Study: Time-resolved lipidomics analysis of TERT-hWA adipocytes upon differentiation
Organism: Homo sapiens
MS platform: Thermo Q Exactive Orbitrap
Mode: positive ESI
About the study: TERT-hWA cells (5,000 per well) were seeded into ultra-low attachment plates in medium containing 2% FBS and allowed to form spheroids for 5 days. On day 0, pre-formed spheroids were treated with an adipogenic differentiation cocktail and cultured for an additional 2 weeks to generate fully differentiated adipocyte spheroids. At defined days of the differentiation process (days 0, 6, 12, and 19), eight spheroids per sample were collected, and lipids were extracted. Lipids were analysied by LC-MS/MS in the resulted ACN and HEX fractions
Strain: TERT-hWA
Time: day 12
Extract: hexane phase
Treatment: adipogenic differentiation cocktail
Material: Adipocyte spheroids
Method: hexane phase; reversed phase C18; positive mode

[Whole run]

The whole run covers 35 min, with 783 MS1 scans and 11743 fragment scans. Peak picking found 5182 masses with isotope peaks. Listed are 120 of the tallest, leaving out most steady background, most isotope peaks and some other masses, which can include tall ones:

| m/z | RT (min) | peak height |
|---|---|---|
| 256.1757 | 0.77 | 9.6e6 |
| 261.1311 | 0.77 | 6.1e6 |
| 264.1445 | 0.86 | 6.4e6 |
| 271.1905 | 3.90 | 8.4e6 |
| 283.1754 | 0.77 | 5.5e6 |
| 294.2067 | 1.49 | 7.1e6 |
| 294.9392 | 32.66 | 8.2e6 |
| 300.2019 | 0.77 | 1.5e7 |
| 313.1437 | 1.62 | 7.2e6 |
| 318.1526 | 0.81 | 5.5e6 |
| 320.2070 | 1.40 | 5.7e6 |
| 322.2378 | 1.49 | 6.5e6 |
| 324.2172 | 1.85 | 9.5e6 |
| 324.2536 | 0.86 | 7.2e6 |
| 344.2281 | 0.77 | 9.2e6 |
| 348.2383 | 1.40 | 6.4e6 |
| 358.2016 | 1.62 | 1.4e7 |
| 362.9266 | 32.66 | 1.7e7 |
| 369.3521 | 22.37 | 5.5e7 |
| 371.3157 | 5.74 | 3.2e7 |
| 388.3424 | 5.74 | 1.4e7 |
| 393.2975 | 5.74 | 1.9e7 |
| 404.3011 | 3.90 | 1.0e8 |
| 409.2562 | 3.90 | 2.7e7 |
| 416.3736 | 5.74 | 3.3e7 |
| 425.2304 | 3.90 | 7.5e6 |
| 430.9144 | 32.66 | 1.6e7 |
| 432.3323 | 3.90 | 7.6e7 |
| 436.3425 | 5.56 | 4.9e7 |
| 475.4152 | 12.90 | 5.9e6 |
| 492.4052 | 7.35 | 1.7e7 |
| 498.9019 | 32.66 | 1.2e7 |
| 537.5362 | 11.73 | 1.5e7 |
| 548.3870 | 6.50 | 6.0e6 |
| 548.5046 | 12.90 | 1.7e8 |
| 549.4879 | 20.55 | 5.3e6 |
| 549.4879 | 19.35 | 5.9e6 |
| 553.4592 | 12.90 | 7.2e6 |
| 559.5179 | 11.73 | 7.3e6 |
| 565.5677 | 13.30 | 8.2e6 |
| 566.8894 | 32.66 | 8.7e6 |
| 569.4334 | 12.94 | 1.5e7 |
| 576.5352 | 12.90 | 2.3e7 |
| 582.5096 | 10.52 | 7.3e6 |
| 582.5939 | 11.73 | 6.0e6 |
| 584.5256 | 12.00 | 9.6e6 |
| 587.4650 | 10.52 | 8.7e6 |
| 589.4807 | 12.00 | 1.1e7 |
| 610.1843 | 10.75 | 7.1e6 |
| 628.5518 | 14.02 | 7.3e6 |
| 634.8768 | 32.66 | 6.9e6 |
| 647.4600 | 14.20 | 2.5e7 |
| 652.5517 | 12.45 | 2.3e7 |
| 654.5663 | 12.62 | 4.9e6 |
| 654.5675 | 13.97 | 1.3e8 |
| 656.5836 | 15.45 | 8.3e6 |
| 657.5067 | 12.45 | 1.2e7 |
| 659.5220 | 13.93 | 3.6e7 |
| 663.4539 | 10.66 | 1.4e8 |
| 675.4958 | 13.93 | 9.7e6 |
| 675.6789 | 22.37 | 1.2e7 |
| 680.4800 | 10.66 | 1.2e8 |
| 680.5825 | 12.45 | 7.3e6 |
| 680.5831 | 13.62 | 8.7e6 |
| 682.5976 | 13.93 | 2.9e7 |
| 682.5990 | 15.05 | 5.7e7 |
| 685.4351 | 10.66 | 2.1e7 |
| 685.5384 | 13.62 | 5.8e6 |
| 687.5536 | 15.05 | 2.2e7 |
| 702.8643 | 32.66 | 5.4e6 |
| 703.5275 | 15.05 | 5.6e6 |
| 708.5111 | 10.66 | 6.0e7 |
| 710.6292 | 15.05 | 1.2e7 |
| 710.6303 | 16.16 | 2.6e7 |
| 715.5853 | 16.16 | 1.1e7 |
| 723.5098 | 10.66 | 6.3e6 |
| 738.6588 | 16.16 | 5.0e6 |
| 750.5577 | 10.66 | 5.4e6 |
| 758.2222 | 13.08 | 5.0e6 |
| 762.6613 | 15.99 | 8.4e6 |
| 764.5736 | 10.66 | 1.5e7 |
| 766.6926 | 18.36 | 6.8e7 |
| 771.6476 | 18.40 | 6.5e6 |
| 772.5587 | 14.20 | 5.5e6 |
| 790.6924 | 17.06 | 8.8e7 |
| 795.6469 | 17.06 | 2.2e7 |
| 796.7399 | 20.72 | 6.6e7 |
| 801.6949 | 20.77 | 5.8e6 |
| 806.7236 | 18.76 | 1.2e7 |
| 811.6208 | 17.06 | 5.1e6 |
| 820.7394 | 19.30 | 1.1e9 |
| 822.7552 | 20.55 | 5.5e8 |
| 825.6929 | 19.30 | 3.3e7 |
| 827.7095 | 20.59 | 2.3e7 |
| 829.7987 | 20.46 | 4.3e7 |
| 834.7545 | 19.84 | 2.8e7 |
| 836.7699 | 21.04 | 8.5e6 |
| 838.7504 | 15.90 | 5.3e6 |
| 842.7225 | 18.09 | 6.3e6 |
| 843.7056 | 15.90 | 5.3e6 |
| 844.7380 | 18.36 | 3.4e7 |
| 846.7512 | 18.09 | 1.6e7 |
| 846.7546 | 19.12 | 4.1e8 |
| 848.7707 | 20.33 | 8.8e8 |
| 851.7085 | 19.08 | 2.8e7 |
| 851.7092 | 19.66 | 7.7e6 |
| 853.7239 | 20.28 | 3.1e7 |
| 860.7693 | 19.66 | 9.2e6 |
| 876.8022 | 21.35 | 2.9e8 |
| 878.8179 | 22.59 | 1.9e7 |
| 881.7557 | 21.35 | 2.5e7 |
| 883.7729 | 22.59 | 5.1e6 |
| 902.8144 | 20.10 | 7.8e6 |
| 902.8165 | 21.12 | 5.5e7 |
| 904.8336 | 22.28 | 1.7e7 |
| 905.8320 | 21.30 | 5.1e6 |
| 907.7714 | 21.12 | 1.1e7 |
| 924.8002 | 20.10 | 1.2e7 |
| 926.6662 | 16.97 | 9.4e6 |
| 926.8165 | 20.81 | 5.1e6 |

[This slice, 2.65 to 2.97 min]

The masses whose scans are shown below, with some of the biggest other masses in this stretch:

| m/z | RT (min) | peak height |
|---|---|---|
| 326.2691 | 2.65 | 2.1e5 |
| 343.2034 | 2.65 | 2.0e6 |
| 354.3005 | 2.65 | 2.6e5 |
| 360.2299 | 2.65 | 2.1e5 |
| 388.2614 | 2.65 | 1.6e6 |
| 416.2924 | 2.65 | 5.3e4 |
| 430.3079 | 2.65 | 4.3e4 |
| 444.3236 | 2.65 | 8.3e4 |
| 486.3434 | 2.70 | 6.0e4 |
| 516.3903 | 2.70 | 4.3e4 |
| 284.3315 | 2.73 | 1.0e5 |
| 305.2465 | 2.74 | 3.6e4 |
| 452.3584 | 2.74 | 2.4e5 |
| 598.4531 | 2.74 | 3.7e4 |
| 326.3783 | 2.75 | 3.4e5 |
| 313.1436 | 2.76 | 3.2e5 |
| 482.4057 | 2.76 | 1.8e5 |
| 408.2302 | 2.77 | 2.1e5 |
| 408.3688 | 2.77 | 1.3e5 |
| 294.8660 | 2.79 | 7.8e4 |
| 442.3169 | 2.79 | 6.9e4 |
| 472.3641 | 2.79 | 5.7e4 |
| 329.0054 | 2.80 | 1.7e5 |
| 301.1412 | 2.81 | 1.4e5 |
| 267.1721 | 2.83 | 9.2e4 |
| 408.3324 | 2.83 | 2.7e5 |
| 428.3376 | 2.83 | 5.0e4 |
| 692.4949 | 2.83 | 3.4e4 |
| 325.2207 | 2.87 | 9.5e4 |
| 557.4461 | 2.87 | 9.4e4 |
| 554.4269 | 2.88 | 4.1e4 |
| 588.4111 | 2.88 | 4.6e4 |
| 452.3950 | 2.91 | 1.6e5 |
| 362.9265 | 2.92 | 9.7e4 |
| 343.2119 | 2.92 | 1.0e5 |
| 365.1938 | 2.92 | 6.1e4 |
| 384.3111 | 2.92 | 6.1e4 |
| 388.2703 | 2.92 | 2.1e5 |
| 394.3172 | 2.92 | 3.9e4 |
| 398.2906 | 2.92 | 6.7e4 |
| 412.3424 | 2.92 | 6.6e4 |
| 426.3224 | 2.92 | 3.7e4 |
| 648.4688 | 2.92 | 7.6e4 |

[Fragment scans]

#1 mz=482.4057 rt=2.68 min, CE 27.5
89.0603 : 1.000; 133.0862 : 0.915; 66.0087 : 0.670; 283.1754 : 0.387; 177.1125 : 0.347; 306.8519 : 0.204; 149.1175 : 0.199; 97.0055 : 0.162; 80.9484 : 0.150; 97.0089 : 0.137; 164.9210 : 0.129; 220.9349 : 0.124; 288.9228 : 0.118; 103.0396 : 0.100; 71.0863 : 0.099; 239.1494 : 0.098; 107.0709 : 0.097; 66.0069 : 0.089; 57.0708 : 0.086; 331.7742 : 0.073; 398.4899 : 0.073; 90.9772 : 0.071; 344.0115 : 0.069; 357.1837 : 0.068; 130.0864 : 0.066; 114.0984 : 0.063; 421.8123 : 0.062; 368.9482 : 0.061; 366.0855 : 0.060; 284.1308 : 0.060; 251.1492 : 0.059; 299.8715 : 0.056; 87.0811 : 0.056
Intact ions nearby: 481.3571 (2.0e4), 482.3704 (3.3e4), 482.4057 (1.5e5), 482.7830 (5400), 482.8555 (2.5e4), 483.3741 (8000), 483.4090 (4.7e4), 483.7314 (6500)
Likely formula C25H52O7 ([M+NH4]+, ion C25H56NO7+). Likely class: Organooxygen compounds.
Candidates for C25H52O7 [M+NH4]+, with the chance of each:
  0.27 CCCCCCCCCCCCCOCCOCCOCCOCCOCCOCCO
  0.08 CCCCCCCCCCCC(C)OCCOCCOCCOCCOCCOCCO (in silico)
  0.65 not listed
Peaks:
  57.0708 C4H9+
  71.0863 C5H11+
  87.0811 C5H11O+
  103.0396 C4H7O3+
  107.0709 C4H11O3+
  149.1175 C7H17O3+
  239.1494 C10H23O6+
  251.1492 C11H23O6+
  283.1754 C12H27O7+

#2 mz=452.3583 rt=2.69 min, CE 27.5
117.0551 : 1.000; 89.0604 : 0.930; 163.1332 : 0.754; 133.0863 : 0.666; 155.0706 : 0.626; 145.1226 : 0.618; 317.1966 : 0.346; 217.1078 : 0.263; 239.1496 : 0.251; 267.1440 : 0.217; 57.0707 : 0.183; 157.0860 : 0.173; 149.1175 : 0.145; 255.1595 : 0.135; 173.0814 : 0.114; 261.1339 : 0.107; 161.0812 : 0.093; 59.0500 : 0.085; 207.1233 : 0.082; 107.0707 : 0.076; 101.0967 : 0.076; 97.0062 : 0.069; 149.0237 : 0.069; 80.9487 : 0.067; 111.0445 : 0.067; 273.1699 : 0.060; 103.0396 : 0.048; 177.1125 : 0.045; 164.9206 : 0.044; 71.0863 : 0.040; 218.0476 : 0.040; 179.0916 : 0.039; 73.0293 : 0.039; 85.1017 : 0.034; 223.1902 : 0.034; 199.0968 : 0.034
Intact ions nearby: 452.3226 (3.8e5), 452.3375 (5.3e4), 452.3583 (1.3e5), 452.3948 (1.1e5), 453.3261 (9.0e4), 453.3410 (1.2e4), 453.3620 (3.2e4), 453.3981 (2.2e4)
[M+NH4]+ of C23H46O7; a weak lead is CCCCCCCOCCOCCOCCOCCOCCOC(=O)CCCCC or something close to it. The spectrum may be mixed.
Peaks:
  57.0707 C4H9+
  59.0500 C3H7O+
  71.0863 C5H11+
  89.0604 C4H9O2+
  101.0967 C6H13O+
  103.0396 C4H7O3+
  107.0707 C4H11O3+
  111.0445 C6H7O2+
  117.0551 C5H9O3+
  133.0863 C6H13O3+
  145.1226 C8H17O2+
  149.1175 C7H17O3+
  155.0706 C8H11O3+
  157.0860 C8H13O3+
  161.0812 C7H13O4+
  163.1332 C8H19O3+
  173.0814 C8H13O4+
  177.1125 C8H17O4+
  207.1233 C9H19O5+
  217.1078 C10H17O5+
  239.1496 C10H23O6+
  267.1440 C11H23O7+

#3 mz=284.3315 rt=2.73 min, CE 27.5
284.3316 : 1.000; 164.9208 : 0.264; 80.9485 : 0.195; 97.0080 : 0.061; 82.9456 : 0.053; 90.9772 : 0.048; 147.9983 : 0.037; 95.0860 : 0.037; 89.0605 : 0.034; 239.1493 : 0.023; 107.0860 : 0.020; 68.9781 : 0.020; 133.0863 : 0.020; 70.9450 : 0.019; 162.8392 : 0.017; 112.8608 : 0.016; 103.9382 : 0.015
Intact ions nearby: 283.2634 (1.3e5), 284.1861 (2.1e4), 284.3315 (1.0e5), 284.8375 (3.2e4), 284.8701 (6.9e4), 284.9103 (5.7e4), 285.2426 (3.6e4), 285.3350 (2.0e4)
Not annotated. The spectrum may be mixed.

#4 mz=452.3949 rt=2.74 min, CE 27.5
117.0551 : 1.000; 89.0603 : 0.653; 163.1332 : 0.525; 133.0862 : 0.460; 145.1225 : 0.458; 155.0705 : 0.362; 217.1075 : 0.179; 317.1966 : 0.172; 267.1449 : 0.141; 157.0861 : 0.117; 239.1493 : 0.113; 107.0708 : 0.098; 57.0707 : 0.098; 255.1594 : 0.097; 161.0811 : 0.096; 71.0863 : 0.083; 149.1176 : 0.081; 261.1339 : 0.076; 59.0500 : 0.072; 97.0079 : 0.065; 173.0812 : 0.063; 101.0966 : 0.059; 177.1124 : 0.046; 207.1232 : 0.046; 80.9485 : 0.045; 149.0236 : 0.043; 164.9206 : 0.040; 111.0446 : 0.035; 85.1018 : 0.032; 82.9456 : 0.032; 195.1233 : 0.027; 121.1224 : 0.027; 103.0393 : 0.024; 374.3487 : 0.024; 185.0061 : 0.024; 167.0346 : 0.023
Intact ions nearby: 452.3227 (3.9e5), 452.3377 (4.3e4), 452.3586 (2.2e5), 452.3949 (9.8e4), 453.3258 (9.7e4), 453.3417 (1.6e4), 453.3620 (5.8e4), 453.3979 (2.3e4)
Likely formula C24H50O6 ([M+NH4]+, ion C24H54NO6+). This scan alone may not settle the call. The spectrum may be mixed.
Candidates for C24H50O6 [M+NH4]+, with the chance of each:
  0.21 CCCCCCCCCCCCCCOCCOCCOCCOCCOCCO
  0.06 CCCCCCCCCCOCCOCCOCCOCCOCCOCCCC
  0.73 not listed
Peaks:
  57.0707 C4H9+
  59.0500 C3H7O+
  71.0863 C5H11+
  101.0966 C6H13O+
  107.0708 C4H11O3+
  117.0551 C5H9O3+
  145.1225 C8H17O2+
  149.1176 C7H17O3+
  155.0705 C8H11O3+
  157.0861 C8H13O3+
  161.0811 C7H13O4+
  163.1332 C8H19O3+
  173.0812 C8H13O4+
  207.1232 C9H19O5+
  239.1493 C10H23O6+

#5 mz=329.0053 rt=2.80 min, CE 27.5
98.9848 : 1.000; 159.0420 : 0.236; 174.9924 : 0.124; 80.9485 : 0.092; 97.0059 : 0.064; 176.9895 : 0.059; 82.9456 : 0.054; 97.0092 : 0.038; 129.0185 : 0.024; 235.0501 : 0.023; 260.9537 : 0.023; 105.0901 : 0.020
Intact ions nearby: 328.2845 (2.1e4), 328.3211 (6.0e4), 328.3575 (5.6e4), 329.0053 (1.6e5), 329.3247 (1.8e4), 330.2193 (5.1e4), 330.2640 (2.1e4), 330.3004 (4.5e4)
Best ion formula, uncertain: C9H19Cl3O4P+. The selected precursor is its M+2 isotope peak.

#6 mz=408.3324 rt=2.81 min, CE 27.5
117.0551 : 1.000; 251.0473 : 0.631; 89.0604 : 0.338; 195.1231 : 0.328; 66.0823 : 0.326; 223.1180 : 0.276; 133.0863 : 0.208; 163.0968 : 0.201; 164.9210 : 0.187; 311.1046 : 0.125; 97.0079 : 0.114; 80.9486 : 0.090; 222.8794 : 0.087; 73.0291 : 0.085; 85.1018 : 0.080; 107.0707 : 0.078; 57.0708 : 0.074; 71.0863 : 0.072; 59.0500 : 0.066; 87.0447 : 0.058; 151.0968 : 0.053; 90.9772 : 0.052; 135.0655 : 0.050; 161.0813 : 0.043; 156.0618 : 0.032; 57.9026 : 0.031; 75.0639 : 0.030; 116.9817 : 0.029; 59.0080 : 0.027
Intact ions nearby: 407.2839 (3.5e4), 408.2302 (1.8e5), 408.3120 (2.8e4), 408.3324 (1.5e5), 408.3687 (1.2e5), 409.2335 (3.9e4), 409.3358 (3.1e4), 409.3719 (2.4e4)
Likely formula C21H42O6 ([M+NH4]+, ion C21H46NO6+). Likely class: Carboxylic acids and derivatives. The spectrum may be mixed.
Candidates for C21H42O6 [M+NH4]+, with the chance of each:
  0.43 methyl 2-[2-[2-(2-dodecoxyethoxy)ethoxy]ethoxy]acetate, CCCCCCCCCCCCOCCOCCOCCOCC(=O)OC
  0.57 not listed
Peaks:
  57.0708 C4H9+
  59.0500 C3H7O+
  71.0863 C5H11+
  73.0291 C3H5O2+
  85.1018 C6H13+
  87.0447 C4H7O2+
  107.0707 C4H11O3+
  117.0551 C5H9O3+
  135.0655 C5H11O4+
  151.0968 C6H15O4+
  161.0813 C7H13O4+
  163.0968 C7H15O4+
  195.1231 C8H19O5+
  223.1180 C9H19O6+

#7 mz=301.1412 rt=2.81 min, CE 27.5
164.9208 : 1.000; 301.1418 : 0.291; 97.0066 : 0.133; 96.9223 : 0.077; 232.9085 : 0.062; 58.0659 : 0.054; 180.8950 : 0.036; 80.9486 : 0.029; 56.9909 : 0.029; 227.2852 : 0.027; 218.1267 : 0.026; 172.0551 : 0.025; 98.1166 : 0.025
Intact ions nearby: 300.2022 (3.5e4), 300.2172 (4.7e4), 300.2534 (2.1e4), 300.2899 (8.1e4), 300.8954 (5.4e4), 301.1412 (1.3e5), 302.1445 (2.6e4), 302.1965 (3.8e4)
The ion is C16H22NaO4+. This ion alone may not settle the call. Much of the strong signal is not assigned to this ion.

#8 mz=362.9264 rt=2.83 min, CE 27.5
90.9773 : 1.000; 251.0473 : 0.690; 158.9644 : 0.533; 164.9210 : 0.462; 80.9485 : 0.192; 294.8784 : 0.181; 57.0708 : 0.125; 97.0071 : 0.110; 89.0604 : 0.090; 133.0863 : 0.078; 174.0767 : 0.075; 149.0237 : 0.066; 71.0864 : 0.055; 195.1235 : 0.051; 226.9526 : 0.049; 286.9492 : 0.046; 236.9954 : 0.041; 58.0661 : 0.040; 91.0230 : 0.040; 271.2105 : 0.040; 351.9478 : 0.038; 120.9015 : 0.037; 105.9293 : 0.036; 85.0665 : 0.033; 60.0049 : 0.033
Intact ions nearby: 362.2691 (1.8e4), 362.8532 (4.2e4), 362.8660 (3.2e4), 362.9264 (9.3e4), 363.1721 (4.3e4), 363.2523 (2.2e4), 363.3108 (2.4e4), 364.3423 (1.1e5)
Likely salt cluster ion. The spectrum may be mixed.

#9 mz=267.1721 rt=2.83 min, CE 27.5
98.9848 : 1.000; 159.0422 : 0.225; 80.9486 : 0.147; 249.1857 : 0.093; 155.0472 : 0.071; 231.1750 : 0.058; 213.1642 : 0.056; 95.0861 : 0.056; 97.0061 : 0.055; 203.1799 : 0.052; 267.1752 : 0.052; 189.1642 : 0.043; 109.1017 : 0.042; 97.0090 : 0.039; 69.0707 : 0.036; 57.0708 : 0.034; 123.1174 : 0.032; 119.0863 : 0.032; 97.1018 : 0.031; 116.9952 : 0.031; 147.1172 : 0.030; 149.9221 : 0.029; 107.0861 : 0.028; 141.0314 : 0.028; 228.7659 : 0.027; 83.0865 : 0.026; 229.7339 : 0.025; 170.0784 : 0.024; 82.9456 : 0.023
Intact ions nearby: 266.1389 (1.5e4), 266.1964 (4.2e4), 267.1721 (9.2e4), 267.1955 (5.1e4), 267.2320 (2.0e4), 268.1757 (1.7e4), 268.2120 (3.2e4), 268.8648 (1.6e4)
[M+H]+ of C12H27O4P; probably Tributyl phosphate, CCCCOP(=O)(OCCCC)OCCCC or a near isomer. Likely class: Organic phosphoric acids and derivatives. The spectrum may be mixed.
Candidates for C12H27O4P [M+H]+, with the chance of each:
  0.38 Tributyl phosphate, CCCCOP(=O)(OCCCC)OCCCC
  0.04 Triisobutyl phosphate, CC(C)COP(=O)(OCC(C)C)OCC(C)C
  0.58 not listed
Peaks:
  95.0861 C7H11+
  97.0061 CH6O3P+
  98.9848 H4O4P+
  109.1017 C8H13+
  155.0472 C4H12O4P+
  267.1752 C12H28O4P+ precursor

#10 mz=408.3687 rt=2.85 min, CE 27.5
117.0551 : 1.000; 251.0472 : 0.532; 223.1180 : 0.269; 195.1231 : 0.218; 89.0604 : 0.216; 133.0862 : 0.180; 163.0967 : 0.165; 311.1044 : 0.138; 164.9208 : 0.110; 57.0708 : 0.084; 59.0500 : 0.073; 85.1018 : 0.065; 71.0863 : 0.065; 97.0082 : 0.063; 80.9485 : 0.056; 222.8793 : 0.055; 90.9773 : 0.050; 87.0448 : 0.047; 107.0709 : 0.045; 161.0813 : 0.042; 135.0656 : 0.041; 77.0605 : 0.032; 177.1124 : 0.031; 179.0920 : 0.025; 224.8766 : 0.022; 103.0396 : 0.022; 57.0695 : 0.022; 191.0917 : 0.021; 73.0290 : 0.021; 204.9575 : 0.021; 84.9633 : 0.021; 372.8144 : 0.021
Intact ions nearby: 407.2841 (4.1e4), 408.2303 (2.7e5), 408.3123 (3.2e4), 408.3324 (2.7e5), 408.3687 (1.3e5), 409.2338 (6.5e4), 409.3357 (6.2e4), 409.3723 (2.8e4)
By mass alone: 117.0551 C5H9O3+, 89.0604 C4H9O2+, 85.1018 C6H13+, 71.0863 C5H11+, 59.0500 C3H7O+, 57.0708 C4H9+. Often a marker: 89.0604 (polyethylene glycol unit); isomers are possible. The spectrum may be mixed.

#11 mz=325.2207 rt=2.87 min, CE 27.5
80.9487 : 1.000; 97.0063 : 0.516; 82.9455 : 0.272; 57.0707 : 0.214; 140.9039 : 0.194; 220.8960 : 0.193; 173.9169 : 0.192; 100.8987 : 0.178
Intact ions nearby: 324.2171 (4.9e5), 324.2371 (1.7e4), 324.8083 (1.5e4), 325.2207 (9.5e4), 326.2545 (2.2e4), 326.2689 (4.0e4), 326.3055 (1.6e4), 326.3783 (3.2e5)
The ion is C18H30NO4+. The selected precursor is its M+1 isotope peak.

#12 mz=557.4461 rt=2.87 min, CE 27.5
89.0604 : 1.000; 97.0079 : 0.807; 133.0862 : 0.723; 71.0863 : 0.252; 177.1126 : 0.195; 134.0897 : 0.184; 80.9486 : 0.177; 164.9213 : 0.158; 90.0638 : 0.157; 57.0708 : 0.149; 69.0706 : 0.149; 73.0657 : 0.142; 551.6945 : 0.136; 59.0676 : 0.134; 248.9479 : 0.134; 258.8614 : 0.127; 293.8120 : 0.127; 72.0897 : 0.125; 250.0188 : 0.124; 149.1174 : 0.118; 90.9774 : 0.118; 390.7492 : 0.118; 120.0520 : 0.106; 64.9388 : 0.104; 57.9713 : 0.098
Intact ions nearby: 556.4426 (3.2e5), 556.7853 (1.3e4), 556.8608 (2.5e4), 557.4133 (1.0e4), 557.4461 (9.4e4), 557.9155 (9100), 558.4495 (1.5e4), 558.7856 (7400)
The ion is C28H62NO9+. The selected precursor is its M+1 isotope peak.

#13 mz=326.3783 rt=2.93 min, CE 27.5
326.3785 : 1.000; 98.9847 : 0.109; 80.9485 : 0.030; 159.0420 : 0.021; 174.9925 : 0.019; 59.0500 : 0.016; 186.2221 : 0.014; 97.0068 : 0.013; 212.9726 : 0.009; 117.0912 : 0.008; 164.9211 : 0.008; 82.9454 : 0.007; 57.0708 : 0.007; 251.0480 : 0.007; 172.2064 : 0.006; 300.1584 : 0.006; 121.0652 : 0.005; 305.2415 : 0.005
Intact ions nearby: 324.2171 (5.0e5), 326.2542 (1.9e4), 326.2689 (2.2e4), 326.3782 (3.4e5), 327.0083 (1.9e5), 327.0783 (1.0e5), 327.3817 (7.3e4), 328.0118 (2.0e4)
By mass alone: 172.2064 C11H26N+, 59.0500 C3H7O+, 57.0708 C4H9+.

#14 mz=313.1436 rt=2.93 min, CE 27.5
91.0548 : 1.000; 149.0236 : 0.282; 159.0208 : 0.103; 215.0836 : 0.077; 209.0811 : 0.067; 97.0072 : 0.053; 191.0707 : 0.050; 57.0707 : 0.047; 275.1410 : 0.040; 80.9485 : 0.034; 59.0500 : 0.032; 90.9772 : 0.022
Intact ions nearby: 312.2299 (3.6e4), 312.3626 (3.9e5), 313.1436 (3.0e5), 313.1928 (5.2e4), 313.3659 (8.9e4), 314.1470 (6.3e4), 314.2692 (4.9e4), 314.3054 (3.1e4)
[M+H]+ of C19H20O4; probably Benzyl butyl phthalate, CCCCOC(=O)c1ccccc1C(=O)OCc1ccccc1 or a near isomer. Likely class: Benzene and substituted derivatives.
Peaks:
  57.0707 C4H9+
  91.0548 C7H7+
  149.0236 C8H5O3+
  191.0707 C11H11O3+
  209.0811 C11H13O4+

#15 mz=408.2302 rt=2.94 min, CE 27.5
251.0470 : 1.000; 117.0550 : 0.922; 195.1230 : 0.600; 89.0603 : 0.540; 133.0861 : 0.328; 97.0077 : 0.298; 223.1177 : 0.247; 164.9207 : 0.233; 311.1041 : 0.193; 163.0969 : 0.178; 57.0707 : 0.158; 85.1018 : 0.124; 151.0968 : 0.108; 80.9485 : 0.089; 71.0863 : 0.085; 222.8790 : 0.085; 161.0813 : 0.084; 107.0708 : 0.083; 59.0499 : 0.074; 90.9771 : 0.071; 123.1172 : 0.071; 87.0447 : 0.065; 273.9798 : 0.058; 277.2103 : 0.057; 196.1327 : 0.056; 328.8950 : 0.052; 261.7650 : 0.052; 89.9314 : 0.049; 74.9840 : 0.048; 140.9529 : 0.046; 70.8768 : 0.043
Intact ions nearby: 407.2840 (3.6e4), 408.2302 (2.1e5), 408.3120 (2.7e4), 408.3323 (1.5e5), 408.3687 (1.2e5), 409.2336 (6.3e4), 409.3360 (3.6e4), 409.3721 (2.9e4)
By mass alone: 123.1172 C9H15+, 117.0550 C5H9O3+, 107.0708 C4H11O3+, 89.0603 C4H9O2+, 87.0447 C4H7O2+, 85.1018 C6H13+, 71.0863 C5H11+, 59.0499 C3H7O+, 57.0707 C4H9+. Often a marker: 89.0603 (polyethylene glycol unit); isomers are possible. The spectrum may be mixed.

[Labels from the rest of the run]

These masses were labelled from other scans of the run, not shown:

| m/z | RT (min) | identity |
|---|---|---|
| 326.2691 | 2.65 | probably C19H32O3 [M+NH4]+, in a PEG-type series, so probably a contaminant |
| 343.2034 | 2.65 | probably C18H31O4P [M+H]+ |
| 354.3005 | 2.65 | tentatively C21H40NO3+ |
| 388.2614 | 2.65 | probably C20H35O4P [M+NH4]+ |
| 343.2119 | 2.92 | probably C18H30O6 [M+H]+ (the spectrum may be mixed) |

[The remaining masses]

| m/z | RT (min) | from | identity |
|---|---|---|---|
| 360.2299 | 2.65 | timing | probably [M+NH4]+ of the molecule that gives 343.2034 (C18H31O4P) |
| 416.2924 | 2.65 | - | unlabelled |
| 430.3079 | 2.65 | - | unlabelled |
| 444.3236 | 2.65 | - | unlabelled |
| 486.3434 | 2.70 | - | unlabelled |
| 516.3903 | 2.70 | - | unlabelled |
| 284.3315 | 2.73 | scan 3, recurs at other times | unlabelled (perhaps background, or a peak's tail) |
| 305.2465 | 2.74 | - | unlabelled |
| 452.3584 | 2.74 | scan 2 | tentatively CCCCCCCOCCOCCOCCOCCOCCOC(=O)CCCCC or an isomer, C23H46O7 [M+NH4]+ (the spectrum may be mixed), usually a lab contaminant |
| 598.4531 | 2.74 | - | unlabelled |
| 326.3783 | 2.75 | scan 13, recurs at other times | unlabelled (perhaps background, or a peak's tail) |
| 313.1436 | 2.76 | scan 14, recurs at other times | likely Benzyl butyl phthalate or an isomer, C19H20O4 [M+H]+, usually a lab contaminant (perhaps background, or a peak's tail) |
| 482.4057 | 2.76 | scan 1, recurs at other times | probably C25H52O7 [M+NH4]+ (perhaps background, or a peak's tail) |
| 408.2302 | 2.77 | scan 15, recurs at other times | unlabelled (perhaps background, or a peak's tail) |
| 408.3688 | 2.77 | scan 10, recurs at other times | unlabelled (perhaps background, or a peak's tail) |
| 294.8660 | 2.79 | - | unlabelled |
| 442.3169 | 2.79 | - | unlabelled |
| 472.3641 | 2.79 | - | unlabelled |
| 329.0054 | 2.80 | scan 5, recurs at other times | perhaps an isotope peak of C9H19Cl3O4P+ (perhaps background, or a peak's tail) |
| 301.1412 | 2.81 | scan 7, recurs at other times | probably C16H22NaO4+ (the spectrum may be mixed) (perhaps background, or a peak's tail) |
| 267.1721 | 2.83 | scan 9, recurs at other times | likely Tributyl phosphate or an isomer, C12H27O4P [M+H]+ (the spectrum may be mixed), usually a lab contaminant (perhaps background, or a peak's tail) |
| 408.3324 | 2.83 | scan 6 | probably C21H42O6 [M+NH4]+ (the spectrum may be mixed), in a PEG-type series, so probably a contaminant |
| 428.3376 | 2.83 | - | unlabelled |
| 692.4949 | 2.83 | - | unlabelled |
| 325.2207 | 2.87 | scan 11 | perhaps an isotope peak of C18H30NO4+ |
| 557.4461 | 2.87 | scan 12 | perhaps an isotope peak of C28H62NO9+ |
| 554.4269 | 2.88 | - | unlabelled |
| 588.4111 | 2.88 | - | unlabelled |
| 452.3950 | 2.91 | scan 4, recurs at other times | probably C24H50O6 [M+NH4]+ (the spectrum may be mixed) (perhaps background, or a peak's tail) |
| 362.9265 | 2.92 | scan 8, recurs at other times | probably a salt cluster ion (perhaps background, or a peak's tail) |
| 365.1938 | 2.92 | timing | probably [M+Na]+ of the molecule that gives 343.2119 (C18H30O6) |
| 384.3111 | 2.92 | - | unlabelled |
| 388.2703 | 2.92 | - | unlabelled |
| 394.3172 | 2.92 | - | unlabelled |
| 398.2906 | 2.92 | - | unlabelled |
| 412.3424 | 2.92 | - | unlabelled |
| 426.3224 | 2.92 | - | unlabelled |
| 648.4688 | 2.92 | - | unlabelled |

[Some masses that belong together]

- At 2.65 min, 2 masses probably come from one molecule, C18H31O4P: 343.2034 [M+H]+ and 360.2299 [M+NH4]+.
- At 2.92 min, 2 masses probably come from one molecule, C18H30O6: 343.2119 [M+H]+ and 365.1938 [M+Na]+.